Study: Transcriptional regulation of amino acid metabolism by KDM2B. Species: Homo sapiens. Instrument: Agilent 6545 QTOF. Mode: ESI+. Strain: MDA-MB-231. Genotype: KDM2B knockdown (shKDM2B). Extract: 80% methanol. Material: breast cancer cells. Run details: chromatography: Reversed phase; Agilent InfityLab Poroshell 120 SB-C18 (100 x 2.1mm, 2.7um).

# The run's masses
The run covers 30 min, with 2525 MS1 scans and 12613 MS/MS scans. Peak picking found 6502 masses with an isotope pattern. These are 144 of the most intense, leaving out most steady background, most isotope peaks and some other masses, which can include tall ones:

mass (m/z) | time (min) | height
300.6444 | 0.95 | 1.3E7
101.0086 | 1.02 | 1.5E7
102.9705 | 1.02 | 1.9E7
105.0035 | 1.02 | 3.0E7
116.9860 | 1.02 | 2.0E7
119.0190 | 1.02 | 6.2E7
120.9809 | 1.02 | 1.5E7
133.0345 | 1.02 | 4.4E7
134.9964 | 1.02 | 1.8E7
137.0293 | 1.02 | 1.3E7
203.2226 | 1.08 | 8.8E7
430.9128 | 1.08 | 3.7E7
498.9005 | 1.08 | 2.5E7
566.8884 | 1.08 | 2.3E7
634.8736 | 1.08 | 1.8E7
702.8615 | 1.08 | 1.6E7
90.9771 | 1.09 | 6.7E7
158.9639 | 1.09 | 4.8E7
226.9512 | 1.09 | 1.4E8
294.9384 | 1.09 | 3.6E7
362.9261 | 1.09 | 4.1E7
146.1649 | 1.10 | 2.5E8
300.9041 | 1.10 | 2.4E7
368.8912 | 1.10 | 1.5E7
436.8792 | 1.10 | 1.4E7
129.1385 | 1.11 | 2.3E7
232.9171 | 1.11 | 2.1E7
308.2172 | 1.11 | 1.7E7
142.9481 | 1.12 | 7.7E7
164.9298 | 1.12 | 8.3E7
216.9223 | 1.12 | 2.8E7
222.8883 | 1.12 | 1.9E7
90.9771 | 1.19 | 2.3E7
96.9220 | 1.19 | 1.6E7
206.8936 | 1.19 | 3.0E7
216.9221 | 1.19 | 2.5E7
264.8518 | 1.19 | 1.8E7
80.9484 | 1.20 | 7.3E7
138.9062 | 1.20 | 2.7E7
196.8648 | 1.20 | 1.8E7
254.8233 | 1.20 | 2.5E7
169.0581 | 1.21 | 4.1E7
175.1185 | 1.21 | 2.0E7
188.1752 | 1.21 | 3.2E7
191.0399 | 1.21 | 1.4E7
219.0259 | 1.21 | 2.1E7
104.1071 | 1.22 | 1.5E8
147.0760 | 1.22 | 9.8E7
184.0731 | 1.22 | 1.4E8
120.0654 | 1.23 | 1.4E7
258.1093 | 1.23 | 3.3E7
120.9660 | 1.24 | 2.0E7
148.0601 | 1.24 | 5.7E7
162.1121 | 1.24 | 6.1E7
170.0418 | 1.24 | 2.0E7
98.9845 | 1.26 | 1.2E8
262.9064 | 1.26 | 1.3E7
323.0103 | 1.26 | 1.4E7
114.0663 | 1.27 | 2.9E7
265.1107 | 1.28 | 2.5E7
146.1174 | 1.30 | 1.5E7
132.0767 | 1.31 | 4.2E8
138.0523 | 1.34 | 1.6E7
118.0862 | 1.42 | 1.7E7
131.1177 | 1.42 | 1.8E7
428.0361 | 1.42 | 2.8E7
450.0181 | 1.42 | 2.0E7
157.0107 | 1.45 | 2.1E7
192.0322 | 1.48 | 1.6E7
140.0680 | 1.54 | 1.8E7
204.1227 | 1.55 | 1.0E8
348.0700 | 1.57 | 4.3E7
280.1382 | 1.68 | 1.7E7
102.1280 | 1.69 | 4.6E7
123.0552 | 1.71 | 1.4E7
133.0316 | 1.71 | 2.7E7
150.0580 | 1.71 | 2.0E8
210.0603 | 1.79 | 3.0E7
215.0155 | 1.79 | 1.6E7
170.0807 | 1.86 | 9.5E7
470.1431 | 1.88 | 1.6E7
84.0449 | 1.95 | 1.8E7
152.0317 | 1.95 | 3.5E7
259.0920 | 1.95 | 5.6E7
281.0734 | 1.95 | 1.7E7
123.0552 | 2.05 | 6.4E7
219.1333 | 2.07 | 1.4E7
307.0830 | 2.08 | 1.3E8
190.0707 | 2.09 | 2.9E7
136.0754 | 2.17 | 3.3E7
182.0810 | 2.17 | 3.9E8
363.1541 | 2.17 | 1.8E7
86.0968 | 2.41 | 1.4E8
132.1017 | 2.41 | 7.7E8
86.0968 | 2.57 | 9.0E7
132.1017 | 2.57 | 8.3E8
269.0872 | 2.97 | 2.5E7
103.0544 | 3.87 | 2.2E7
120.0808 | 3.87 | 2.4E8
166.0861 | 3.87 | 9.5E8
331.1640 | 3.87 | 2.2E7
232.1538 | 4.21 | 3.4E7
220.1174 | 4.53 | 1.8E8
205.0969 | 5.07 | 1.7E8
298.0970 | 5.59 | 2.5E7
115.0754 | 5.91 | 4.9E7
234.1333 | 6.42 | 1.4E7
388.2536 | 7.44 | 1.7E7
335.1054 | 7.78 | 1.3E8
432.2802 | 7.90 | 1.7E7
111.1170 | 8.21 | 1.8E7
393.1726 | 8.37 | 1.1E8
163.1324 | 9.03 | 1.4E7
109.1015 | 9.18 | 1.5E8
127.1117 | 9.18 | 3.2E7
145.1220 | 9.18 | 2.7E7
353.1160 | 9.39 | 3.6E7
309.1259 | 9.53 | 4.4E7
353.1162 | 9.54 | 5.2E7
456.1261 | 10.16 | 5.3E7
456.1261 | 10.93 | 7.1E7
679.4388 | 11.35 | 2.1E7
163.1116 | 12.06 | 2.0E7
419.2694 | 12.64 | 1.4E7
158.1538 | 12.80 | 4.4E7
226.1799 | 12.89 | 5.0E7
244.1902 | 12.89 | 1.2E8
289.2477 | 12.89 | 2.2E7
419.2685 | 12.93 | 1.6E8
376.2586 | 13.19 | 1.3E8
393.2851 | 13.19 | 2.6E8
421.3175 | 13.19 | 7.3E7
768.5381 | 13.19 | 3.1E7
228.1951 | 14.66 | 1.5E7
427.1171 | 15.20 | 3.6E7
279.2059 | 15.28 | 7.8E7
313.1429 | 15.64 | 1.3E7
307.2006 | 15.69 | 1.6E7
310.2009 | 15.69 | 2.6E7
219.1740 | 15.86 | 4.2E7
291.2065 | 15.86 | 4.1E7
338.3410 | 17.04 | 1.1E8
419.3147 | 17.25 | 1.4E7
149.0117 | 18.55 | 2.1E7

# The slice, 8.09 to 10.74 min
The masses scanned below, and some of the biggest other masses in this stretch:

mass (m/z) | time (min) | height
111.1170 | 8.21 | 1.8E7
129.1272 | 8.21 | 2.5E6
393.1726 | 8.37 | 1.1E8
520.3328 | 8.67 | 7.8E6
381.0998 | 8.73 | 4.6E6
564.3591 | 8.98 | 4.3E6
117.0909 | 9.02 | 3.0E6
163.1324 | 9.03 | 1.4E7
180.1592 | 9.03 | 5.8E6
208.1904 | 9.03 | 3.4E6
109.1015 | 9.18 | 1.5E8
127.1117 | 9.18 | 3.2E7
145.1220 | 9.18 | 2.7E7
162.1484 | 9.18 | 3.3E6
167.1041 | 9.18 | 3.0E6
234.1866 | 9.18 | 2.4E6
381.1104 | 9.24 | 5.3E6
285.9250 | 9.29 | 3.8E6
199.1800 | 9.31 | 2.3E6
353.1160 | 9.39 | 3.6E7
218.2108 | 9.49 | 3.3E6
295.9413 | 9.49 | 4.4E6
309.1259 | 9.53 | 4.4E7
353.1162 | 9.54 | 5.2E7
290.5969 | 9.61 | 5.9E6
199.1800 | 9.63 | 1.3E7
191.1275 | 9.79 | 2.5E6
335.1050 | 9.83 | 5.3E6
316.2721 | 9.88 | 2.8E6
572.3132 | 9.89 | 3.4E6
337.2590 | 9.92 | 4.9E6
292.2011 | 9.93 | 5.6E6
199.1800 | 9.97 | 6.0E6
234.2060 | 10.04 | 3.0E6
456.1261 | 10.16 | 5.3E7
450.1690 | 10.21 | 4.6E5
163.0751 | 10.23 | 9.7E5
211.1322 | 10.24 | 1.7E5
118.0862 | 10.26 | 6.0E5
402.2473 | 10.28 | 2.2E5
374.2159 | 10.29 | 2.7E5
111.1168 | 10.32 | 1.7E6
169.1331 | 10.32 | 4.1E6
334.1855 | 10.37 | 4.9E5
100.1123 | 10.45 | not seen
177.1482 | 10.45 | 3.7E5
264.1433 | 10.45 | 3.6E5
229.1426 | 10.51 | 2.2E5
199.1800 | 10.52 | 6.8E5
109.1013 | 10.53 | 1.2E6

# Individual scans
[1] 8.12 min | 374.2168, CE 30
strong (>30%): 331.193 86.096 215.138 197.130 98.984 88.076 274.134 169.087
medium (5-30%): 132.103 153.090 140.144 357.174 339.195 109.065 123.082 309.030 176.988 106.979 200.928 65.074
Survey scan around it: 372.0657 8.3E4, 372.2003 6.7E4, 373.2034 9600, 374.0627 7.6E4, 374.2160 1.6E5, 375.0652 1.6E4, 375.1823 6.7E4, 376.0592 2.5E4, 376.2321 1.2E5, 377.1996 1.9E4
Fragments with one fitting formula: 169.087 C9H13O3+, 140.144 C9H18N+, 88.076 C4H10NO+, 86.096 C5H12N+. Commonly read as 86.096 (leucine or isoleucine immonium), though other structures fit.

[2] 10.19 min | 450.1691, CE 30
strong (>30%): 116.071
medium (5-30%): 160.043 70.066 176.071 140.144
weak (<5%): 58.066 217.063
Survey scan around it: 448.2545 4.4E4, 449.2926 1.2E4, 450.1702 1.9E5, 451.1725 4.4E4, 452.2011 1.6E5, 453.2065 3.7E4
Ion formula C21H28N3O6S+; adduct and structure open. Confidence 0.98. Class: Carboxylic acids and derivatives.
Peaks: 58.066 C3H8N+; 70.066 C4H8N+; 116.071 C5H10NO2+; 140.144 C9H18N+; 160.043 C6H10NO2S+; 176.071 C10H10NO2+

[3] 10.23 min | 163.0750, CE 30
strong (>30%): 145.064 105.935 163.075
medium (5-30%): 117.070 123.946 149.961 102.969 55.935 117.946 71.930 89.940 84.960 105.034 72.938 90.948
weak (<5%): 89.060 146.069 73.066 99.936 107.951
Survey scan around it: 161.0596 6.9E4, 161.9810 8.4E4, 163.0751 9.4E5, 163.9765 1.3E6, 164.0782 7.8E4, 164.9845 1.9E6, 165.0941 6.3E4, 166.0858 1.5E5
C10H11O2+; most likely C10H10O2 as [M+H]+. No structure assigned. Confidence 0.93.
Peaks: 105.034 C7H5O+ loss of C3H6O; 117.070 C9H9+ loss of CH2O2; 145.064 C10H9O+ loss of H2O; 163.075 C10H11O2+ (precursor)

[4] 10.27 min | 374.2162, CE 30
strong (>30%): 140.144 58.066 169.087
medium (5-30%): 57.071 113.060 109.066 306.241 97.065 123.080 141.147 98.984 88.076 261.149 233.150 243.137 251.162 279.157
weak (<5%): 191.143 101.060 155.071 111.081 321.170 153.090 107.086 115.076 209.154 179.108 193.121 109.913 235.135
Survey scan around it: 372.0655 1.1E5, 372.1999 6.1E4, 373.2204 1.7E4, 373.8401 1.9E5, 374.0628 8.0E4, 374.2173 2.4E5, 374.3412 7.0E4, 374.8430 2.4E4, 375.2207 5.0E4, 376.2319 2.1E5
Ion formula C18H32NO7+; adduct and structure open. Confidence 0.98.
Peaks: 57.071 C4H9+; 97.065 C6H9O+; 101.060 C5H9O2+; 109.066 C7H9O+; 111.081 C7H11O+; 113.060 C6H9O2+; 123.080 C8H11O+; 155.071 C8H11O3+; 169.087 C9H13O3+; 191.143 C13H19O+; 261.149 C16H21O3+; 321.170 C18H25O5+ loss of 2 H2O + NH3

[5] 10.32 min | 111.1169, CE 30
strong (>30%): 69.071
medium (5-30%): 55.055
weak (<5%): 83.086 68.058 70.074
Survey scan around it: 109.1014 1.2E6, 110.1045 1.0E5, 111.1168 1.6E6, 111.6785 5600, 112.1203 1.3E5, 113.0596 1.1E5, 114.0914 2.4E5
Ion formula C8H15+; adduct and structure open. Confidence 1.00.
Peaks: 55.055 C4H7+ loss of C4H8; 69.071 C5H9+ loss of C3H6; 83.086 C6H11+ loss of C2H4

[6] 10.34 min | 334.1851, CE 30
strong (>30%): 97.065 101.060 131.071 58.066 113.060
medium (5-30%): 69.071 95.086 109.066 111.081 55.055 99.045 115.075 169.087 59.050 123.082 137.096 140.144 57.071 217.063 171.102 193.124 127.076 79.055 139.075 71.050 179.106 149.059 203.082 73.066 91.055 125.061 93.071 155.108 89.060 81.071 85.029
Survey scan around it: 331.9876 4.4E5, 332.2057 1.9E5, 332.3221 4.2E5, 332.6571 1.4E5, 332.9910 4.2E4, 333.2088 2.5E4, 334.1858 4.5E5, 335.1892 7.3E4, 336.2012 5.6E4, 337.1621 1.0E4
Ion formula C15H28NO7+; adduct and structure open. Confidence 0.98.
Peaks: 55.055 C4H7+; 57.071 C4H9+; 59.050 C3H7O+; 69.071 C5H9+; 71.050 C4H7O+; 73.066 C4H9O+; 79.055 C6H7+; 81.071 C6H9+; 85.029 C4H5O2+; 89.060 C4H9O2+; 91.055 C7H7+; 93.071 C7H9+; 95.086 C7H11+; 97.065 C6H9O+; 99.045 C5H7O2+; 101.060 C5H9O2+; 109.066 C7H9O+; 111.081 C7H11O+; 113.060 C6H9O2+; 115.075 C6H11O2+; 123.082 C8H11O+; 125.061 C7H9O2+; 127.076 C7H11O2+; 131.071 C6H11O3+; 137.096 C9H13O+; 139.075 C8H11O2+; 149.059 C9H9O2+; 155.108 C9H15O2+; 169.087 C9H13O3+; 171.102 C9H15O3+; 193.124 C12H17O2+

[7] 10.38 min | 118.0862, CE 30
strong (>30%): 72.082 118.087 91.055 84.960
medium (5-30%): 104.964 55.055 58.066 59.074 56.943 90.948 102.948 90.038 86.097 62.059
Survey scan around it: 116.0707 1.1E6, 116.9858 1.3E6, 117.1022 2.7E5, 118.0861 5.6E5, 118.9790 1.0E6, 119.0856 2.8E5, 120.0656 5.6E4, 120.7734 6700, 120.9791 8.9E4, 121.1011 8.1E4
Ion formula C5H12NO2+; adduct and structure open. Confidence 1.00. Class: Carboxylic acids and derivatives.
Peaks: 55.055 C4H7+ loss of CH5NO2; 58.066 C3H8N+ loss of C2H4O2; 72.082 C4H10N+ loss of CH2O2; 118.087 C5H12NO2+ (precursor)

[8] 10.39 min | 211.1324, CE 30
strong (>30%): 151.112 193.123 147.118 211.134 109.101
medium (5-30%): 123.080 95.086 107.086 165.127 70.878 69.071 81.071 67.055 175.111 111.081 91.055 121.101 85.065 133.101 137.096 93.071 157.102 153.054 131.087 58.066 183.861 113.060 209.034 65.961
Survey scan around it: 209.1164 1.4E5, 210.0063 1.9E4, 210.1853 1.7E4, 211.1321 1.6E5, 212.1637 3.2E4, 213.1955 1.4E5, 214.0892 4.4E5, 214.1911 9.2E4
Ion formula C12H19O3+; adduct and structure open. Confidence 1.00.
Peaks: 67.055 C5H7+; 69.071 C5H9+; 81.071 C6H9+; 85.065 C5H9O+; 91.055 C7H7+; 93.071 C7H9+; 95.086 C7H11+; 107.086 C8H11+; 109.101 C8H13+; 111.081 C7H11O+; 113.060 C6H9O2+ loss of C6H10O; 121.101 C9H13+ loss of C3H6O3; 123.080 C8H11O+ loss of C4H8O2; 131.087 C10H11+; 133.101 C10H13+ loss of C2H6O3; 137.096 C9H13O+ loss of C3H6O2; 147.118 C11H15+ loss of CH2O2 + H2O; 151.112 C10H15O+ loss of C2H4O2; 153.054 C8H9O3+ loss of C4H10; 157.102 C12H13+ loss of 3 H2O; 175.111 C12H15O+ loss of 2 H2O; 193.123 C12H17O2+ loss of H2O; 211.134 C12H19O3+ (precursor)

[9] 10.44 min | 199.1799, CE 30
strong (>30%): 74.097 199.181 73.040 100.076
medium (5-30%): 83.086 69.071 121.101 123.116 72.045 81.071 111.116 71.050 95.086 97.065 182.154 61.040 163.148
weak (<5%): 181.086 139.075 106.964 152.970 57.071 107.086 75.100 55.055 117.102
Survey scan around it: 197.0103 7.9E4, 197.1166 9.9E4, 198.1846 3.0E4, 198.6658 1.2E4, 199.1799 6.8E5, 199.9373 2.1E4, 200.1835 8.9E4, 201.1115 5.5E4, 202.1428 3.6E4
C11H23N2O+; most likely C11H22N2O as [M+H]+. No structure assigned. Confidence 0.91.
Peaks: 57.071 C4H9+; 69.071 C5H9+; 71.050 C4H7O+; 72.045 C3H6NO+; 73.040 C2H5N2O+; 74.097 C4H12N+; 81.071 C6H9+; 83.086 C6H11+; 95.086 C7H11+; 97.065 C6H9O+; 100.076 C5H10NO+ loss of C6H13N; 111.116 C8H15+ loss of C3H8N2O; 121.101 C9H13+; 123.116 C9H15+ loss of C2H8N2O; 182.154 C11H20NO+ loss of NH3; 199.181 C11H23N2O+ (precursor)
Possible structures for C11H22N2O [M+H]+ (probability): 3-cyclohexyl-1,1-diethylurea, CCN(CC)C(=O)NC1CCCCC1 (10%); something else (90%)

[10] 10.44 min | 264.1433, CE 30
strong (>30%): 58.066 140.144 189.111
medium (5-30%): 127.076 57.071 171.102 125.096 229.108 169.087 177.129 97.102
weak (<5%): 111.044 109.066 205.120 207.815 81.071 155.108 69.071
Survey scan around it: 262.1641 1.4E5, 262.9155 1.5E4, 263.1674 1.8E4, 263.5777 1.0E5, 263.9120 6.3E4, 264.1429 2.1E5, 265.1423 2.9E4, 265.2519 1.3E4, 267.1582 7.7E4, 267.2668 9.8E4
Ion formula C11H22NO6+; adduct and structure open. Confidence 0.91.
Peaks: 57.071 C4H9+; 97.102 C7H13+; 109.066 C7H9O+; 111.044 C6H7O2+; 125.096 C8H13O+; 127.076 C7H11O2+; 169.087 C9H13O3+; 171.102 C9H15O3+ loss of C2H7NO3; 229.108 C11H17O5+ loss of H2O + NH3

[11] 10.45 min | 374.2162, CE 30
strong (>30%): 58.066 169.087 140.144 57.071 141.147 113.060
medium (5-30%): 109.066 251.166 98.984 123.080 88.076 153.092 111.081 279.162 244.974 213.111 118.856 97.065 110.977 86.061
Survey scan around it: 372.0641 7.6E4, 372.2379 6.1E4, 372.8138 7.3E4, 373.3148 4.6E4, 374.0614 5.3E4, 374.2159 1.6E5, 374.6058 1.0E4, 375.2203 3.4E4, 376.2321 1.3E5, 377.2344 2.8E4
Ion formula C18H32NO7+; adduct and structure open. Confidence 0.98.
Peaks: 57.071 C4H9+; 97.065 C6H9O+; 109.066 C7H9O+; 111.081 C7H11O+; 113.060 C6H9O2+; 123.080 C8H11O+; 153.092 C9H13O2+; 169.087 C9H13O3+

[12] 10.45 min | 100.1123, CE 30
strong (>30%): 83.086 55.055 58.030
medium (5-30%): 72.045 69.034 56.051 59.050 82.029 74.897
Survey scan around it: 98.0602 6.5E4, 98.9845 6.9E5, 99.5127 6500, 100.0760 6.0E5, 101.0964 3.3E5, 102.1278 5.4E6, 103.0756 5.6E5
Precursor loses NH3 to 83.086, C2H7N to 55.055. Fragments with one fitting formula: 83.086 C6H11+.

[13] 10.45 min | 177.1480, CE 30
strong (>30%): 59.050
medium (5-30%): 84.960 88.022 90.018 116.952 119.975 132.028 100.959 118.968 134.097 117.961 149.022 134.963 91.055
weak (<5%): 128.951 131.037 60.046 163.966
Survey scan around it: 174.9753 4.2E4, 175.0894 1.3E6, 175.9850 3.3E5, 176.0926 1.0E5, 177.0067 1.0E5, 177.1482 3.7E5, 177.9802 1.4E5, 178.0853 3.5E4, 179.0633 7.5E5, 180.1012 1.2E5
Ion formula probably C9H21O3+. Confidence 0.59.
Peaks: 59.050 C3H7O+

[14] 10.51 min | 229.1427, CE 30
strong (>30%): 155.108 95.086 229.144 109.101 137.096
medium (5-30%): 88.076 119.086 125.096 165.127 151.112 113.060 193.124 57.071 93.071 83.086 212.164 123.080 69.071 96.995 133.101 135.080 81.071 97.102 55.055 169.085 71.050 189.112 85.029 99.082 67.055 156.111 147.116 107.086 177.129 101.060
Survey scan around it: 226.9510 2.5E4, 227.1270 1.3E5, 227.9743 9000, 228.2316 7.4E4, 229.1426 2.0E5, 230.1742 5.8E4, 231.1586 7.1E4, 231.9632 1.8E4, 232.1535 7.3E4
C12H21O4+; most likely C12H20O4 as [M+H]+. No structure assigned. Confidence 0.95.
Peaks: 55.055 C4H7+; 57.071 C4H9+; 67.055 C5H7+; 69.071 C5H9+; 71.050 C4H7O+; 81.071 C6H9+; 83.086 C6H11+; 85.029 C4H5O2+; 93.071 C7H9+; 95.086 C7H11+; 97.102 C7H13+; 99.082 C6H11O+; 101.060 C5H9O2+; 107.086 C8H11+; 109.101 C8H13+; 113.060 C6H9O2+; 119.086 C9H11+; 123.080 C8H11O+; 125.096 C8H13O+; 133.101 C10H13+; 135.080 C9H11O+; 137.096 C9H13O+ loss of C3H8O3; 151.112 C10H15O+ loss of C2H6O3; 155.108 C9H15O2+ loss of C3H6O2; 189.112 C9H17O4+ loss of C3H4; 193.124 C12H17O2+ loss of 2 H2O; 229.144 C12H21O4+ (precursor)

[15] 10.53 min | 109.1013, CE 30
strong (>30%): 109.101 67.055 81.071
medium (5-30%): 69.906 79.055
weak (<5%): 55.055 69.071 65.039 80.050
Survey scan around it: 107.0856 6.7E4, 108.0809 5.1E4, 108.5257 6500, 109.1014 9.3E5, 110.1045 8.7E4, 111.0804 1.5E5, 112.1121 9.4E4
Ion formula C8H13+; adduct and structure open. Confidence 1.00.
Peaks: 67.055 C5H7+ loss of C3H6; 79.055 C6H7+ loss of C2H6; 81.071 C6H9+ loss of C2H4; 109.101 C8H13+ (precursor)

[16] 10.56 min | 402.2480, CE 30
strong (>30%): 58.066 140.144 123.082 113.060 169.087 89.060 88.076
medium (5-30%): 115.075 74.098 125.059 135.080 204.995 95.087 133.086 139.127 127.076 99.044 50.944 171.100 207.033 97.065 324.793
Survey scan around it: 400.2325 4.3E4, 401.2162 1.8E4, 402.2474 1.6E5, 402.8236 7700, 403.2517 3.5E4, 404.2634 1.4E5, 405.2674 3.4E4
Fragments with one fitting formula: 169.087 C9H13O3+, 140.144 C9H18N+, 133.086 C6H13O3+, 127.076 C7H11O2+, 113.060 C6H9O2+, 99.044 C5H7O2+, 97.065 C6H9O+, 89.060 C4H9O2+, 88.076 C4H10NO+, 58.066 C3H8N+. Commonly read as 133.086 (polyethylene glycol unit), 89.060 (polyethylene glycol unit), though other structures fit.

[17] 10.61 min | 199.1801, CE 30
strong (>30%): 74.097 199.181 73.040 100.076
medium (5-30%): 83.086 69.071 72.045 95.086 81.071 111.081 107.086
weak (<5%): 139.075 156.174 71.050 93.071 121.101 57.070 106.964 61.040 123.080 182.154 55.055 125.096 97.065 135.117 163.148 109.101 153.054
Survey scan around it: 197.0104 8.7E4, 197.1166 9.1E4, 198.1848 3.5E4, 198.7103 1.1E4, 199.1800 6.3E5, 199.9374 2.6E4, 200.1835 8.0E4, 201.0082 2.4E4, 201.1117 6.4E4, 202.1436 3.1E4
C11H23N2O+; most likely C11H22N2O as [M+H]+. No structure assigned. Confidence 0.90.
Peaks: 57.070 C4H9+; 69.071 C5H9+; 71.050 C4H7O+; 72.045 C3H6NO+; 73.040 C2H5N2O+; 74.097 C4H12N+; 81.071 C6H9+; 83.086 C6H11+; 93.071 C7H9+; 95.086 C7H11+; 100.076 C5H10NO+ loss of C6H13N; 107.086 C8H11+; 111.081 C7H11O+ loss of C4H12N2; 121.101 C9H13+; 199.181 C11H23N2O+ (precursor)
Possible structures for C11H22N2O [M+H]+ (probability): 3-cyclohexyl-1,1-diethylurea, CCN(CC)C(=O)NC1CCCCC1 (10%); something else (90%)

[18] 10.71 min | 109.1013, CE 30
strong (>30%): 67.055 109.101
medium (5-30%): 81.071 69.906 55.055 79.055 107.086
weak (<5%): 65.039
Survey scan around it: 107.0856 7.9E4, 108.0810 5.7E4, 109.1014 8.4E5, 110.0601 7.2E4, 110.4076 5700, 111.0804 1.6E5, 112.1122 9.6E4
Ion formula C8H13+; adduct and structure open. Confidence 1.00.
Peaks: 55.055 C4H7+ loss of C4H6; 65.039 C5H5+ loss of C3H8; 67.055 C5H7+ loss of C3H6; 79.055 C6H7+ loss of C2H6; 81.071 C6H9+ loss of C2H4; 109.101 C8H13+ (precursor)

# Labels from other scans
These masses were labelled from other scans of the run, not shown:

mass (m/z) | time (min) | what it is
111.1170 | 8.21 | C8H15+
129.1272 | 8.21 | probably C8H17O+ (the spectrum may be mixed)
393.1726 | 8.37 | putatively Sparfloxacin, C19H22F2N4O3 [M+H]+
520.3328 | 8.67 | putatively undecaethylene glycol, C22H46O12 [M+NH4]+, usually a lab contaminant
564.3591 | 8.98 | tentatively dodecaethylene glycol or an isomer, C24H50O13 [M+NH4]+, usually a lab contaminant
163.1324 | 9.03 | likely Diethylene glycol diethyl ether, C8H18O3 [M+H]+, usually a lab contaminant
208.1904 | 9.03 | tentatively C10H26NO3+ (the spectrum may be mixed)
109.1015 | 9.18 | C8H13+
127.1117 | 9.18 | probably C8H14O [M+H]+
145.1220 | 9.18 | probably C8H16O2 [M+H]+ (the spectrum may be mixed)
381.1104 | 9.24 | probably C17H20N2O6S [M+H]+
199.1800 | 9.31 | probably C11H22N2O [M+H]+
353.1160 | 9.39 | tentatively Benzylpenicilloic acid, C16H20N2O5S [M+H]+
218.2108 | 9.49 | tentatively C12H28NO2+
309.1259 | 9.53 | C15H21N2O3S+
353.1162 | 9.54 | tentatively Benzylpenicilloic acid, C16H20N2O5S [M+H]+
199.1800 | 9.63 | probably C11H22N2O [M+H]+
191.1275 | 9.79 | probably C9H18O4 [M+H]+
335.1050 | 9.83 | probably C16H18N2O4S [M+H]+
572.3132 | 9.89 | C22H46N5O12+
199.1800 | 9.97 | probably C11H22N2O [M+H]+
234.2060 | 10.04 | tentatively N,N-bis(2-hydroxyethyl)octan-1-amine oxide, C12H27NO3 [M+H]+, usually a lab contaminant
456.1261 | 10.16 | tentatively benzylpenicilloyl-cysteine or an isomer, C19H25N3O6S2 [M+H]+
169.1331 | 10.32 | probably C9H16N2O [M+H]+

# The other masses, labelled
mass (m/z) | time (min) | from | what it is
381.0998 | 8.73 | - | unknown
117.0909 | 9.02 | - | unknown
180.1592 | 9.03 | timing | probably [M+NH4]+ of the molecule that gives 163.1324 (likely Diethylene glycol diethyl ether), usually a lab contaminant
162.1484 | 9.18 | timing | probably [M+NH4]+ of the molecule that gives 145.1220 (C8H16O2)
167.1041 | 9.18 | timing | probably [M+Na]+ of the molecule that gives 145.1220 (C8H16O2)
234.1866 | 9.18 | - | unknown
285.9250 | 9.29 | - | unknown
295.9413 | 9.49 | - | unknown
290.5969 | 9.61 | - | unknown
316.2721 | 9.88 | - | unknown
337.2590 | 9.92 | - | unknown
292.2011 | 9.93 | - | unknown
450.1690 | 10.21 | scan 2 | C21H28N3O6S+
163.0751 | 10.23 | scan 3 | probably C10H10O2 [M+H]+
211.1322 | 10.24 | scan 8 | C12H19O3+
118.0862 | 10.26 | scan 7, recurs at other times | C5H12NO2+ (perhaps background, or a peak's tail)
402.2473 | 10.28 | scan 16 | unknown
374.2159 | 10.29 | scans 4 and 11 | C18H32NO7+
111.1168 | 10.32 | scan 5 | C8H15+
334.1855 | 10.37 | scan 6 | C15H28NO7+
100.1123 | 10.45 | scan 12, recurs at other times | unknown (perhaps background, or a peak's tail)
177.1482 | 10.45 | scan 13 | tentatively C9H21O3+
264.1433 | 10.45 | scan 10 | C11H22NO6+
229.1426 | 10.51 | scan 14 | probably C12H20O4 [M+H]+
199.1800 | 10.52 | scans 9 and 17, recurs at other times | probably C11H22N2O [M+H]+ (perhaps background, or a peak's tail)
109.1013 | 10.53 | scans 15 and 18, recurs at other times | C8H13+ (perhaps background, or a peak's tail)

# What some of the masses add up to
- At 9.03 min, 2 masses probably come from one molecule, likely Diethylene glycol diethyl ether (C8H18O3), usually a lab contaminant: 163.1324 [M+H]+ and 180.1592 [M+NH4]+.
- At 9.18 min, 3 masses probably come from one molecule, C8H16O2: 145.1220 [M+H]+, 167.1041 [M+Na]+ and 162.1484 [M+NH4]+.